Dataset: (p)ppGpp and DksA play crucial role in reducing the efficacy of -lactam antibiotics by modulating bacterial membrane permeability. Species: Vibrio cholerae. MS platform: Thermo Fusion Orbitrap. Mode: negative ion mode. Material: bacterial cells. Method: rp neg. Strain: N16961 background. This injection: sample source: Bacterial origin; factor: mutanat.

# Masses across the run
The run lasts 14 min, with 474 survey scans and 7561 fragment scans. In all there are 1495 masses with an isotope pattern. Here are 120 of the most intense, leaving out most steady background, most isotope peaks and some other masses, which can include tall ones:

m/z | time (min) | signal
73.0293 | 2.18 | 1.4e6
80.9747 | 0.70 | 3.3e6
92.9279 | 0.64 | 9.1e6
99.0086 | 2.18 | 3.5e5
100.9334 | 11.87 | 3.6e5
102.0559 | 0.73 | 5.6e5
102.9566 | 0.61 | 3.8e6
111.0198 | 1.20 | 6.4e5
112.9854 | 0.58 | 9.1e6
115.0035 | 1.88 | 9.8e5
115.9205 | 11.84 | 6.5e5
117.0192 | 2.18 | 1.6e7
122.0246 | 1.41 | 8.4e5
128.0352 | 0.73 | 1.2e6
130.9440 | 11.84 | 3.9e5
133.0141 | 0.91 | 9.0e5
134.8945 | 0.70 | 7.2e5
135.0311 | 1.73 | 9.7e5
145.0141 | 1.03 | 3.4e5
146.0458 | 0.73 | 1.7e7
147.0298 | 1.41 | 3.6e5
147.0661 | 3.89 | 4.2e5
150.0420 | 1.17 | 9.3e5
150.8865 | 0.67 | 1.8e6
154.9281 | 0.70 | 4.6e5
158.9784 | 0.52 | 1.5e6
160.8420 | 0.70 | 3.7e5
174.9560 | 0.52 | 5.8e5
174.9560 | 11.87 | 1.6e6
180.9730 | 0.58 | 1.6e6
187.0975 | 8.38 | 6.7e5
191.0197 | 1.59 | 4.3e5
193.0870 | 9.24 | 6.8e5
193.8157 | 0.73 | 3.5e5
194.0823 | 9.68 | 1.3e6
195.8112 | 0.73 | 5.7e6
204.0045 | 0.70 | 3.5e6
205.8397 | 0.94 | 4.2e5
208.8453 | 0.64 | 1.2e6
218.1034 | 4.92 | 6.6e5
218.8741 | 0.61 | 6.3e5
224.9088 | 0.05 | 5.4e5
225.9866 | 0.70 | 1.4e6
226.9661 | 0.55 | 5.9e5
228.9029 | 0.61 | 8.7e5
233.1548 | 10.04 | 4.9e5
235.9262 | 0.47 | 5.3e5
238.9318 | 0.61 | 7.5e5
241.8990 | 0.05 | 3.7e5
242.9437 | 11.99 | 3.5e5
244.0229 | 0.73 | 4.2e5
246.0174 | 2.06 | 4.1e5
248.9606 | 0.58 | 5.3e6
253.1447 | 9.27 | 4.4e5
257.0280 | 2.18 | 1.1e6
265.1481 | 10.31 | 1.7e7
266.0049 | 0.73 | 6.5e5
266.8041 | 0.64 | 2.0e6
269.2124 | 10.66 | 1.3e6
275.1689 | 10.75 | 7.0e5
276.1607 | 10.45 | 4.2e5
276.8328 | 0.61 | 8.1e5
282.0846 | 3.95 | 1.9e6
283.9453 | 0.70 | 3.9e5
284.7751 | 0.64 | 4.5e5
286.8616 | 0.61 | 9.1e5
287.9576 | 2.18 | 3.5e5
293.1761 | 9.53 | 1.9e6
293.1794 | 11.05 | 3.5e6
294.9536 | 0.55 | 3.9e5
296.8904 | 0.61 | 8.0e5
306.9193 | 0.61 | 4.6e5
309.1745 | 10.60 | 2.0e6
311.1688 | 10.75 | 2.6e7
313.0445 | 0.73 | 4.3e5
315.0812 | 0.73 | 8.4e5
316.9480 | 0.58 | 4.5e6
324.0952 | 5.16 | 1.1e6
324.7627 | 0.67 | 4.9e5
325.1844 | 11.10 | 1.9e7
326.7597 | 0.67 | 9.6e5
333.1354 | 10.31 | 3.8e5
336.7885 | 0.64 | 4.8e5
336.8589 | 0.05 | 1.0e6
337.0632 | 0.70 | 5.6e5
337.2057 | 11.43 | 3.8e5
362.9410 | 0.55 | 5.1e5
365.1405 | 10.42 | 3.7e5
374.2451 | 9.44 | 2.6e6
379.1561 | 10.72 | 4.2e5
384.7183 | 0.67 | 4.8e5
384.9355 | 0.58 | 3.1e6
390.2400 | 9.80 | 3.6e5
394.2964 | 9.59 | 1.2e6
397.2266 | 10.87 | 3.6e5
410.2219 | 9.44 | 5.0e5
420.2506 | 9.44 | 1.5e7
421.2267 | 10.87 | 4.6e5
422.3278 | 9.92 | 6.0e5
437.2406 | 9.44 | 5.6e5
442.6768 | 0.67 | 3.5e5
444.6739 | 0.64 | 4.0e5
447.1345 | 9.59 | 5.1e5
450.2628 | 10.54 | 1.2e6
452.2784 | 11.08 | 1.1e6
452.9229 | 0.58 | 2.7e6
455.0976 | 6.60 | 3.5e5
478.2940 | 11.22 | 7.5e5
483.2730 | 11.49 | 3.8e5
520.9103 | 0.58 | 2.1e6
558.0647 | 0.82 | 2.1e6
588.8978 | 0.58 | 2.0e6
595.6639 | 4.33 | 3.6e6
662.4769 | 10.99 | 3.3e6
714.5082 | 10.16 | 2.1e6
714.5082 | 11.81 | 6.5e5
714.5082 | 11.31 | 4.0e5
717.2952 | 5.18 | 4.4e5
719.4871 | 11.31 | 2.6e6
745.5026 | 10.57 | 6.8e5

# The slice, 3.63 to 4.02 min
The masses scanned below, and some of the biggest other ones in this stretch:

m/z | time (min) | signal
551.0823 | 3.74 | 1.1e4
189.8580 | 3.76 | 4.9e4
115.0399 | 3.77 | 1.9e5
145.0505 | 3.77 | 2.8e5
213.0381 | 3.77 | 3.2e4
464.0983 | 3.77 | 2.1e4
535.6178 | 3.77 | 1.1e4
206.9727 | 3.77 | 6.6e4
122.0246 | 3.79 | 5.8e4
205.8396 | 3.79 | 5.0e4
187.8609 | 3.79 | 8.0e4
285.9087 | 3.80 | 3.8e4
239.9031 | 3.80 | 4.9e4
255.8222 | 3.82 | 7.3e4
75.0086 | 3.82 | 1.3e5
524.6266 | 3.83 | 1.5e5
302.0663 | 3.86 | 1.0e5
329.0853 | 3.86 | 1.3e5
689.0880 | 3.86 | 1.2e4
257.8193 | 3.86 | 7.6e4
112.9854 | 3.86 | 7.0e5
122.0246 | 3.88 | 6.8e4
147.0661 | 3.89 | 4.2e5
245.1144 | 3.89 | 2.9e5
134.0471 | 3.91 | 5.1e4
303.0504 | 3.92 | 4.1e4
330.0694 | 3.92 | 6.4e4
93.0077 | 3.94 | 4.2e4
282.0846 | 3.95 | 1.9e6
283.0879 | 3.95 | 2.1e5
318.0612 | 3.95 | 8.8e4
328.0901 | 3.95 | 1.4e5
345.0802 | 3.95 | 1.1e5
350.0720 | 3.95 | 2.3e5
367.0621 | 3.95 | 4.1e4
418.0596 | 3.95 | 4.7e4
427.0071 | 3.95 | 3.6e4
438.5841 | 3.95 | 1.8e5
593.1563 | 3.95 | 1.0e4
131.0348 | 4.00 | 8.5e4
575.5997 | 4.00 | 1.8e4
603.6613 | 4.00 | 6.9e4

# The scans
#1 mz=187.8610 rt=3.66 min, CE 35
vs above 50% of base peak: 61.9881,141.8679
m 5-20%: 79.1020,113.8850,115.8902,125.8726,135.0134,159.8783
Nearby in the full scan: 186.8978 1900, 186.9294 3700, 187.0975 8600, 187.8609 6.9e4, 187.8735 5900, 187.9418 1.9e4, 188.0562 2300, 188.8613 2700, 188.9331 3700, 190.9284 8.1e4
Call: Reads as inorganic or metal-containing ion. A better scan would help confirm this. (p = 0.78)

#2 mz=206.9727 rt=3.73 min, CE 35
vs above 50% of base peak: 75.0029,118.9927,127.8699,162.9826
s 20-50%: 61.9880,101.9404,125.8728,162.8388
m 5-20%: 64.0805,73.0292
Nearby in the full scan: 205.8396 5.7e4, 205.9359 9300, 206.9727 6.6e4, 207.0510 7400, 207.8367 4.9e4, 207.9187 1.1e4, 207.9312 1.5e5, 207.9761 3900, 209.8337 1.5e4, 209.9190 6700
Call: Reads as inorganic or metal-containing ion. (p = 0.80)

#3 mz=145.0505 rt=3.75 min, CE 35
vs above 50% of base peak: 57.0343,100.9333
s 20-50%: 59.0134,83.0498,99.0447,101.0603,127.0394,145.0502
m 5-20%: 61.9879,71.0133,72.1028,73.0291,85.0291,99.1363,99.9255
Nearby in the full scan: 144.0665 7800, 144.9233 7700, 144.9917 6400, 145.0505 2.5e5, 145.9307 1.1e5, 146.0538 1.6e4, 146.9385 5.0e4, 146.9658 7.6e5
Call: Composition C6H9O4-; not identified further. (p = 0.98).
Peak formulas, by exact mass:
  145.0502 C6H9O4- (precursor)
  127.0394 C6H7O3- loss of H2O
  101.0603 C5H9O2- loss of CO2
  99.0447 C5H7O2- loss of CH2O2
  85.0291 C4H5O2- loss of C2H4O2
  83.0498 C5H7O- loss of CH2O3
  73.0291 C3H5O2- loss of C3H4O2
  71.0133 C3H3O2- loss of C3H6O2
  59.0134 C2H3O2- loss of C4H6O2
  57.0343 C3H5O- loss of C3H4O3

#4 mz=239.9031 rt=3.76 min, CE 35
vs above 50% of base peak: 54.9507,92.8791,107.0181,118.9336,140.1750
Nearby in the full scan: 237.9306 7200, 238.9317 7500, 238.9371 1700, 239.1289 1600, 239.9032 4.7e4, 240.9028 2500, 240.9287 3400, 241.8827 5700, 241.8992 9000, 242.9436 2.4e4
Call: Reads as inorganic or metal-containing ion. (p = 0.65)

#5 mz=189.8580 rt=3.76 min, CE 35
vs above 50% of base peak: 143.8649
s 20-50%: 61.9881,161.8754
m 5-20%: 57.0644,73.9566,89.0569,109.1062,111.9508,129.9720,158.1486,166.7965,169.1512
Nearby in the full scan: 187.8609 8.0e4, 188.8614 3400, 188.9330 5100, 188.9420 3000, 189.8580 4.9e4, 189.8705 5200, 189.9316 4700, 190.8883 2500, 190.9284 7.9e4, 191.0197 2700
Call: Reads as inorganic or metal-containing ion. A better scan would help confirm this. (p = 0.78)

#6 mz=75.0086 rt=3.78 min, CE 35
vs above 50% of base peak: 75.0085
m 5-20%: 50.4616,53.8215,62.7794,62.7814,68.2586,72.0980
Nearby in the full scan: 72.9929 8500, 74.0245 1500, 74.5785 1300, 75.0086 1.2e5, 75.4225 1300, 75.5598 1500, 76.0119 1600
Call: Composition C2H3O3-; not identified further. A better scan would help confirm this.

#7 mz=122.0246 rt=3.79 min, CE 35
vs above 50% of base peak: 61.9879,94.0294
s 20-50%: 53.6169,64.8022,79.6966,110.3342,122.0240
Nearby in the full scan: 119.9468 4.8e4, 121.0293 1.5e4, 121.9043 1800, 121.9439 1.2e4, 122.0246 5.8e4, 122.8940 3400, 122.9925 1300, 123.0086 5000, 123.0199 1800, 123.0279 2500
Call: Ion formula probably C6H4NO2-. Much of the strong signal is not assigned to this ion.

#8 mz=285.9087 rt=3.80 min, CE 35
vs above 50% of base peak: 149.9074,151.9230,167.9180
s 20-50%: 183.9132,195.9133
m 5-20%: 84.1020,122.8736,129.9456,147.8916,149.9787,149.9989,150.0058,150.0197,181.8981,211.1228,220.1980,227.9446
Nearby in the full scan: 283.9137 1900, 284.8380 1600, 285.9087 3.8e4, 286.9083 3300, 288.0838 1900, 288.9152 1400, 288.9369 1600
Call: Reads as inorganic or metal-containing ion. (p = 0.80)

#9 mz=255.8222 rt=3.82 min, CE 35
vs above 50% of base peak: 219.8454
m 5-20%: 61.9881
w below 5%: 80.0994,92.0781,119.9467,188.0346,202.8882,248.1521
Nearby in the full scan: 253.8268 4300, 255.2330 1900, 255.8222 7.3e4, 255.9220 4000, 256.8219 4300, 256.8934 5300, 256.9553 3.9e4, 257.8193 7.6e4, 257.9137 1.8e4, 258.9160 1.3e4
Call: Reads as inorganic or metal-containing ion. A better scan would help confirm this. (p = 0.78)

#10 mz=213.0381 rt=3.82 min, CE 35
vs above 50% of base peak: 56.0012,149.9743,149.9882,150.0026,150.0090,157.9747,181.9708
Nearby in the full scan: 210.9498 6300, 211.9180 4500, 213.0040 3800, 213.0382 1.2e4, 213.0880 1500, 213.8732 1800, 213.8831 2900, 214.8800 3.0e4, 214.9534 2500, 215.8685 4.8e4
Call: Ion formula probably C7H10NaO6-. Another ion of the same compound would help confirm this. Much of the strong signal is not assigned to this ion.

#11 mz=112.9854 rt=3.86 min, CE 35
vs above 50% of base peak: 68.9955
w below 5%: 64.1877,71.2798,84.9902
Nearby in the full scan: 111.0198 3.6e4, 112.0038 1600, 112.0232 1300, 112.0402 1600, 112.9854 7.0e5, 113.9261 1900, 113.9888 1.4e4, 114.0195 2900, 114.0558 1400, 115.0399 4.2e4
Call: Tentatively Trifluoroacetic acid, O=C(O)C(F)(F)F (C2HF3O2, [M-H]-). (p = 0.51).
Chance of each structure for C2HF3O2 [M-H]-:
  Trifluoroacetic acid, O=C(O)C(F)(F)F: 0.51
  something else: 0.49
Peak formulas, by exact mass:
  68.9955 CF3- loss of CO2

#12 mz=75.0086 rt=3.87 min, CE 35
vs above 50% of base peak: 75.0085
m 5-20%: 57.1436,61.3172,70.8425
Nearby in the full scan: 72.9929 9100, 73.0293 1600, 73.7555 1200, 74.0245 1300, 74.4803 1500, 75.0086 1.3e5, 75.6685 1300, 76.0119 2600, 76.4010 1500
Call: Composition C2H3O3-; not identified further. A better scan would help confirm this.

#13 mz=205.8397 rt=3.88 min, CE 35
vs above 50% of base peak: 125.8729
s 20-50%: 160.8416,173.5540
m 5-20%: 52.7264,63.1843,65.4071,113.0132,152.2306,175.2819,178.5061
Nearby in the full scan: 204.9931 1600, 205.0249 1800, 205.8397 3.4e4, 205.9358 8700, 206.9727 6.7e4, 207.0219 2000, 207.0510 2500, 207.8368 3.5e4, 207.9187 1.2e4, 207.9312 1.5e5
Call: Reads as inorganic or metal-containing ion. A better scan would help confirm this. (p = 0.78)

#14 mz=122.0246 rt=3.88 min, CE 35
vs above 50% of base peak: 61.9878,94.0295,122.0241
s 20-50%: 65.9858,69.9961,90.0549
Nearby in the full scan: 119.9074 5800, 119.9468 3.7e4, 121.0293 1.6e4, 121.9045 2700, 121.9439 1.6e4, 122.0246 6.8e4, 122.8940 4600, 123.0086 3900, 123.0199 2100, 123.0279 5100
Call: Ion formula probably C6H4NO2-. A better scan would help confirm this. Much of the strong signal is not assigned to this ion.

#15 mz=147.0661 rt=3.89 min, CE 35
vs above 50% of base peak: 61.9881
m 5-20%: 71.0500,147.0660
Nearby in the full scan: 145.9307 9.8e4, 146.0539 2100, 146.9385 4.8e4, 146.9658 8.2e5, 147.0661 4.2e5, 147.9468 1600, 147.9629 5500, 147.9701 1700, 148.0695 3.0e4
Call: Composition C6H11O4-; not identified further. Much of the strong signal is not assigned to this ion. The spectrum may be mixed.

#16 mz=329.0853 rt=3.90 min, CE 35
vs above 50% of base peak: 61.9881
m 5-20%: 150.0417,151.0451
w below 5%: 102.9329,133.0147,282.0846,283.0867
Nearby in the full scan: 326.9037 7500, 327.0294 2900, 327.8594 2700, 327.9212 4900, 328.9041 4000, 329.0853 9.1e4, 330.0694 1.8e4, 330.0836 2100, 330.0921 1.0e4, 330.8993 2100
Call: Formula: undetermined. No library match.

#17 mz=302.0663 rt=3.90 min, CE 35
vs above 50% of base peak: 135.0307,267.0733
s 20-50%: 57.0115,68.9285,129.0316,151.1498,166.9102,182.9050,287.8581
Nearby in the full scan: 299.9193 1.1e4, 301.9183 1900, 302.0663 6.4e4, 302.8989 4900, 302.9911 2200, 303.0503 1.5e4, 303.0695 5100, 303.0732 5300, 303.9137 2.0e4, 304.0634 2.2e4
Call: Ion formula probably C10H13ClN5O4-. Another ion of the same compound would help confirm this. Much of the strong signal is not assigned to this ion.

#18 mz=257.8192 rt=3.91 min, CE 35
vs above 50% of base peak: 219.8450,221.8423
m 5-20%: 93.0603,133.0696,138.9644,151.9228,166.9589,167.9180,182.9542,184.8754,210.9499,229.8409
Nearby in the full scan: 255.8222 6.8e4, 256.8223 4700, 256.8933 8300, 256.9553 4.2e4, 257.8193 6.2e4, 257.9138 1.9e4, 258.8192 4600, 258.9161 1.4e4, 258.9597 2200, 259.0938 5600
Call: Reads as inorganic or metal-containing ion. (p = 0.80)

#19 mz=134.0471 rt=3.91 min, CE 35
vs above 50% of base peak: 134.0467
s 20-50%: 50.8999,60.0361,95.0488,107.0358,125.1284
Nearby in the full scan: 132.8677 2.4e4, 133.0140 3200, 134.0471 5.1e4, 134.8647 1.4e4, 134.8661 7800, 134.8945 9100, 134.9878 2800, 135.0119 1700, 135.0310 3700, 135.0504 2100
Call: Ion formula probably C5H4N5-. A better scan would help confirm this.

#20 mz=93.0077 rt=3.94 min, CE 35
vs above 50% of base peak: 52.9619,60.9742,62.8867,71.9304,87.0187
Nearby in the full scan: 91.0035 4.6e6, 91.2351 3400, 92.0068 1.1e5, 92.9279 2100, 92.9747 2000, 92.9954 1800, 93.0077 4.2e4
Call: Reads as inorganic or metal-containing ion. (p = 0.65)

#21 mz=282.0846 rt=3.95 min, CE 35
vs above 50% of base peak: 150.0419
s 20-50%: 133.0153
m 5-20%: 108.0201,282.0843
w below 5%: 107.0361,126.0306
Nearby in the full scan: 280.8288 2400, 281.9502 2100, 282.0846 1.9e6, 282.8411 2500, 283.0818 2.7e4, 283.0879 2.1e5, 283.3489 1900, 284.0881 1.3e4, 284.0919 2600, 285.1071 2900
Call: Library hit: Guanosine; C10H13N5O5; [M-H]-; Nc1nc(=O)c2ncn(C3OC(CO)C(O)C3O)c2[nH]1. (Nucleosides, nucleotides, and analogues > Purine nucleosides).
Peak formulas, by exact mass:
  282.0843 C10H12N5O5- (precursor)
  150.0419 C5H4N5O-
  126.0306 C4H4N3O2-
  108.0201 C4H2N3O-
  107.0361 C4H3N4-

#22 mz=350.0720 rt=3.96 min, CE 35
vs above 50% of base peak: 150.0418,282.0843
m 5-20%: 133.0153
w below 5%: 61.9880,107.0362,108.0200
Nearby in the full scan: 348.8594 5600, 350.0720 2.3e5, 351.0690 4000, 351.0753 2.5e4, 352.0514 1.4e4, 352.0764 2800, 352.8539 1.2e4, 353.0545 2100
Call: Elutes with scan 21, and together they fit one molecule, C10H13N5O5, as [M-H]- there and [M-H+HCOONa]- here. Tentatively Guanosine, Nc1nc2c(ncn2C2OC(CO)C(O)C2O)c(=O)[nH]1 or a related isomer (C10H13N5O5, [M-H+HCOONa]-). Another ion of the same compound would help confirm this. (p = 0.52).
Peak formulas, by exact mass:
  282.0843 C10H12N5O5- loss of CHNaO2
  150.0418 C5H4N5O-

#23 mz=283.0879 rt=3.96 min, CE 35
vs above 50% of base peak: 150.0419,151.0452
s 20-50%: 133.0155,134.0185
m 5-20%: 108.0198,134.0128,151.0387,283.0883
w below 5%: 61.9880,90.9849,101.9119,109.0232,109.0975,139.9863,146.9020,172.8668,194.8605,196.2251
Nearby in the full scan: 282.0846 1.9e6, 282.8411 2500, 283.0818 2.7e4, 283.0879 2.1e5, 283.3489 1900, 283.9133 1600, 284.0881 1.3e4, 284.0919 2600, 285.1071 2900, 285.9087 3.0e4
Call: Tentatively Guanosine, Nc1nc2c(ncn2C2OC(CO)C(O)C2O)c(=O)[nH]1 (C10H13N5O5, [M-H]-). (p = 0.61) Class: Purine nucleosides. The selected precursor is its M+1 isotope peak.

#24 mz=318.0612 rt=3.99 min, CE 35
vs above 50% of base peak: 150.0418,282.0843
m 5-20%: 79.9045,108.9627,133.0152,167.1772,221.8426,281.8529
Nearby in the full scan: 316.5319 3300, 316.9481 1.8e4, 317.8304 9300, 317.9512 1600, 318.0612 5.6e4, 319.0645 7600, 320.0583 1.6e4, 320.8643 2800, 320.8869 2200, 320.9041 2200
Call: Comes out with scan 21, and together they fit one molecule, C10H13N5O5, as [M-H]- there and [M+Cl]- here. Likely Guanosine, Nc1nc2c(ncn2C2OC(CO)C(O)C2O)c(=O)[nH]1 (C10H13N5O5, [M+Cl]-). (p = 0.86). Class: Purine nucleosides.
Chance of each structure for C10H13N5O5 [M+Cl]-:
  Guanosine, Nc1nc2c(ncn2C2OC(CO)C(O)C2O)c(=O)[nH]1: 0.86
  something else: 0.14
Peak formulas, by exact mass:
  282.0843 C10H12N5O5- loss of HCl
  150.0418 C5H4N5O-

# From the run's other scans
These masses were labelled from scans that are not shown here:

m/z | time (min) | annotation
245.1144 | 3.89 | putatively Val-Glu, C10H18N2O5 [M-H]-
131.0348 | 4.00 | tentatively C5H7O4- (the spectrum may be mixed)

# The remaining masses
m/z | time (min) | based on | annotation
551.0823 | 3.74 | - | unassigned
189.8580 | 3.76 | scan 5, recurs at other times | probably an inorganic or metal-containing ion (perhaps background, or a peak's tail)
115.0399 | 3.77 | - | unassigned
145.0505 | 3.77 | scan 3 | C6H9O4-
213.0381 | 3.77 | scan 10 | tentatively C7H10NaO6- (the spectrum may be mixed)
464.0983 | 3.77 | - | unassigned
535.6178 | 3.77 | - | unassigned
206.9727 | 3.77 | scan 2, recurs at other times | probably an inorganic or metal-containing ion (perhaps background, or a peak's tail)
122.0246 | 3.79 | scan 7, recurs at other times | tentatively C6H4NO2- (the spectrum may be mixed) (perhaps background, or a peak's tail)
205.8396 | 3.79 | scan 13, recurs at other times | probably an inorganic or metal-containing ion (perhaps background, or a peak's tail)
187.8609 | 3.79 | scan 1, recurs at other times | probably an inorganic or metal-containing ion (perhaps background, or a peak's tail)
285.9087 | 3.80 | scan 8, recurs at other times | probably an inorganic or metal-containing ion (perhaps background, or a peak's tail)
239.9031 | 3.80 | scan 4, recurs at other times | probably an inorganic or metal-containing ion (perhaps background, or a peak's tail)
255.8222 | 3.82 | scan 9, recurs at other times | probably an inorganic or metal-containing ion (perhaps background, or a peak's tail)
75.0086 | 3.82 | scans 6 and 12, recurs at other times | probably C2H3O3- (perhaps background, or a peak's tail)
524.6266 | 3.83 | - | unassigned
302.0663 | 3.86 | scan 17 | tentatively C10H13ClN5O4- (the spectrum may be mixed)
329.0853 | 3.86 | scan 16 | unassigned
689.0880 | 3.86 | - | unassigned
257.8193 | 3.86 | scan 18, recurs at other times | probably an inorganic or metal-containing ion (perhaps background, or a peak's tail)
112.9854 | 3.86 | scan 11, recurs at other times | tentatively Trifluoroacetic acid, C2HF3O2 [M-H]-, usually a lab contaminant (perhaps background, or a peak's tail)
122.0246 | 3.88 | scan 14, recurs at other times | tentatively C6H4NO2- (the spectrum may be mixed) (perhaps background, or a peak's tail)
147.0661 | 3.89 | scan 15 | probably C6H11O4- (the spectrum may be mixed)
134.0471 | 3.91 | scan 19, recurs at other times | tentatively C5H4N5- (perhaps background, or a peak's tail)
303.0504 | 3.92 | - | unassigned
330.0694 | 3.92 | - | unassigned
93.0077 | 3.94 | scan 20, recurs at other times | probably an inorganic or metal-containing ion (perhaps background, or a peak's tail)
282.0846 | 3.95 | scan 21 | putatively Guanosine, C10H13N5O5 [M-H]-
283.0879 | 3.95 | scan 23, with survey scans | probably an isotope peak of 282.0846
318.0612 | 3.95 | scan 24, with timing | probably [M+Cl]- of the molecule that gives 282.0846 (putatively Guanosine)
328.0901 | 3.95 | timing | probably [M+HCOO]- of the molecule that gives 282.0846 (putatively Guanosine)
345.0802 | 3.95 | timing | probably [M+NO3]- of the molecule that gives 282.0846 (putatively Guanosine)
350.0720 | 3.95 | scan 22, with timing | probably [M-H+HCOONa]- of the molecule that gives 282.0846 (putatively Guanosine)
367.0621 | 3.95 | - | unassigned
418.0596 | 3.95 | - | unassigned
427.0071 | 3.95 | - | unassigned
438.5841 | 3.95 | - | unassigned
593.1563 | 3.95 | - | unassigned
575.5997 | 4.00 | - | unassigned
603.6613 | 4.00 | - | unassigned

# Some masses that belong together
- At 3.95 min, 5 masses probably come from one molecule, putatively Guanosine (C10H13N5O5): 282.0846 [M-H]-, 328.0901 [M+HCOO]-, 318.0612 [M+Cl]-, 345.0802 [M+NO3]- and 350.0720 [M-H+HCOONa]-.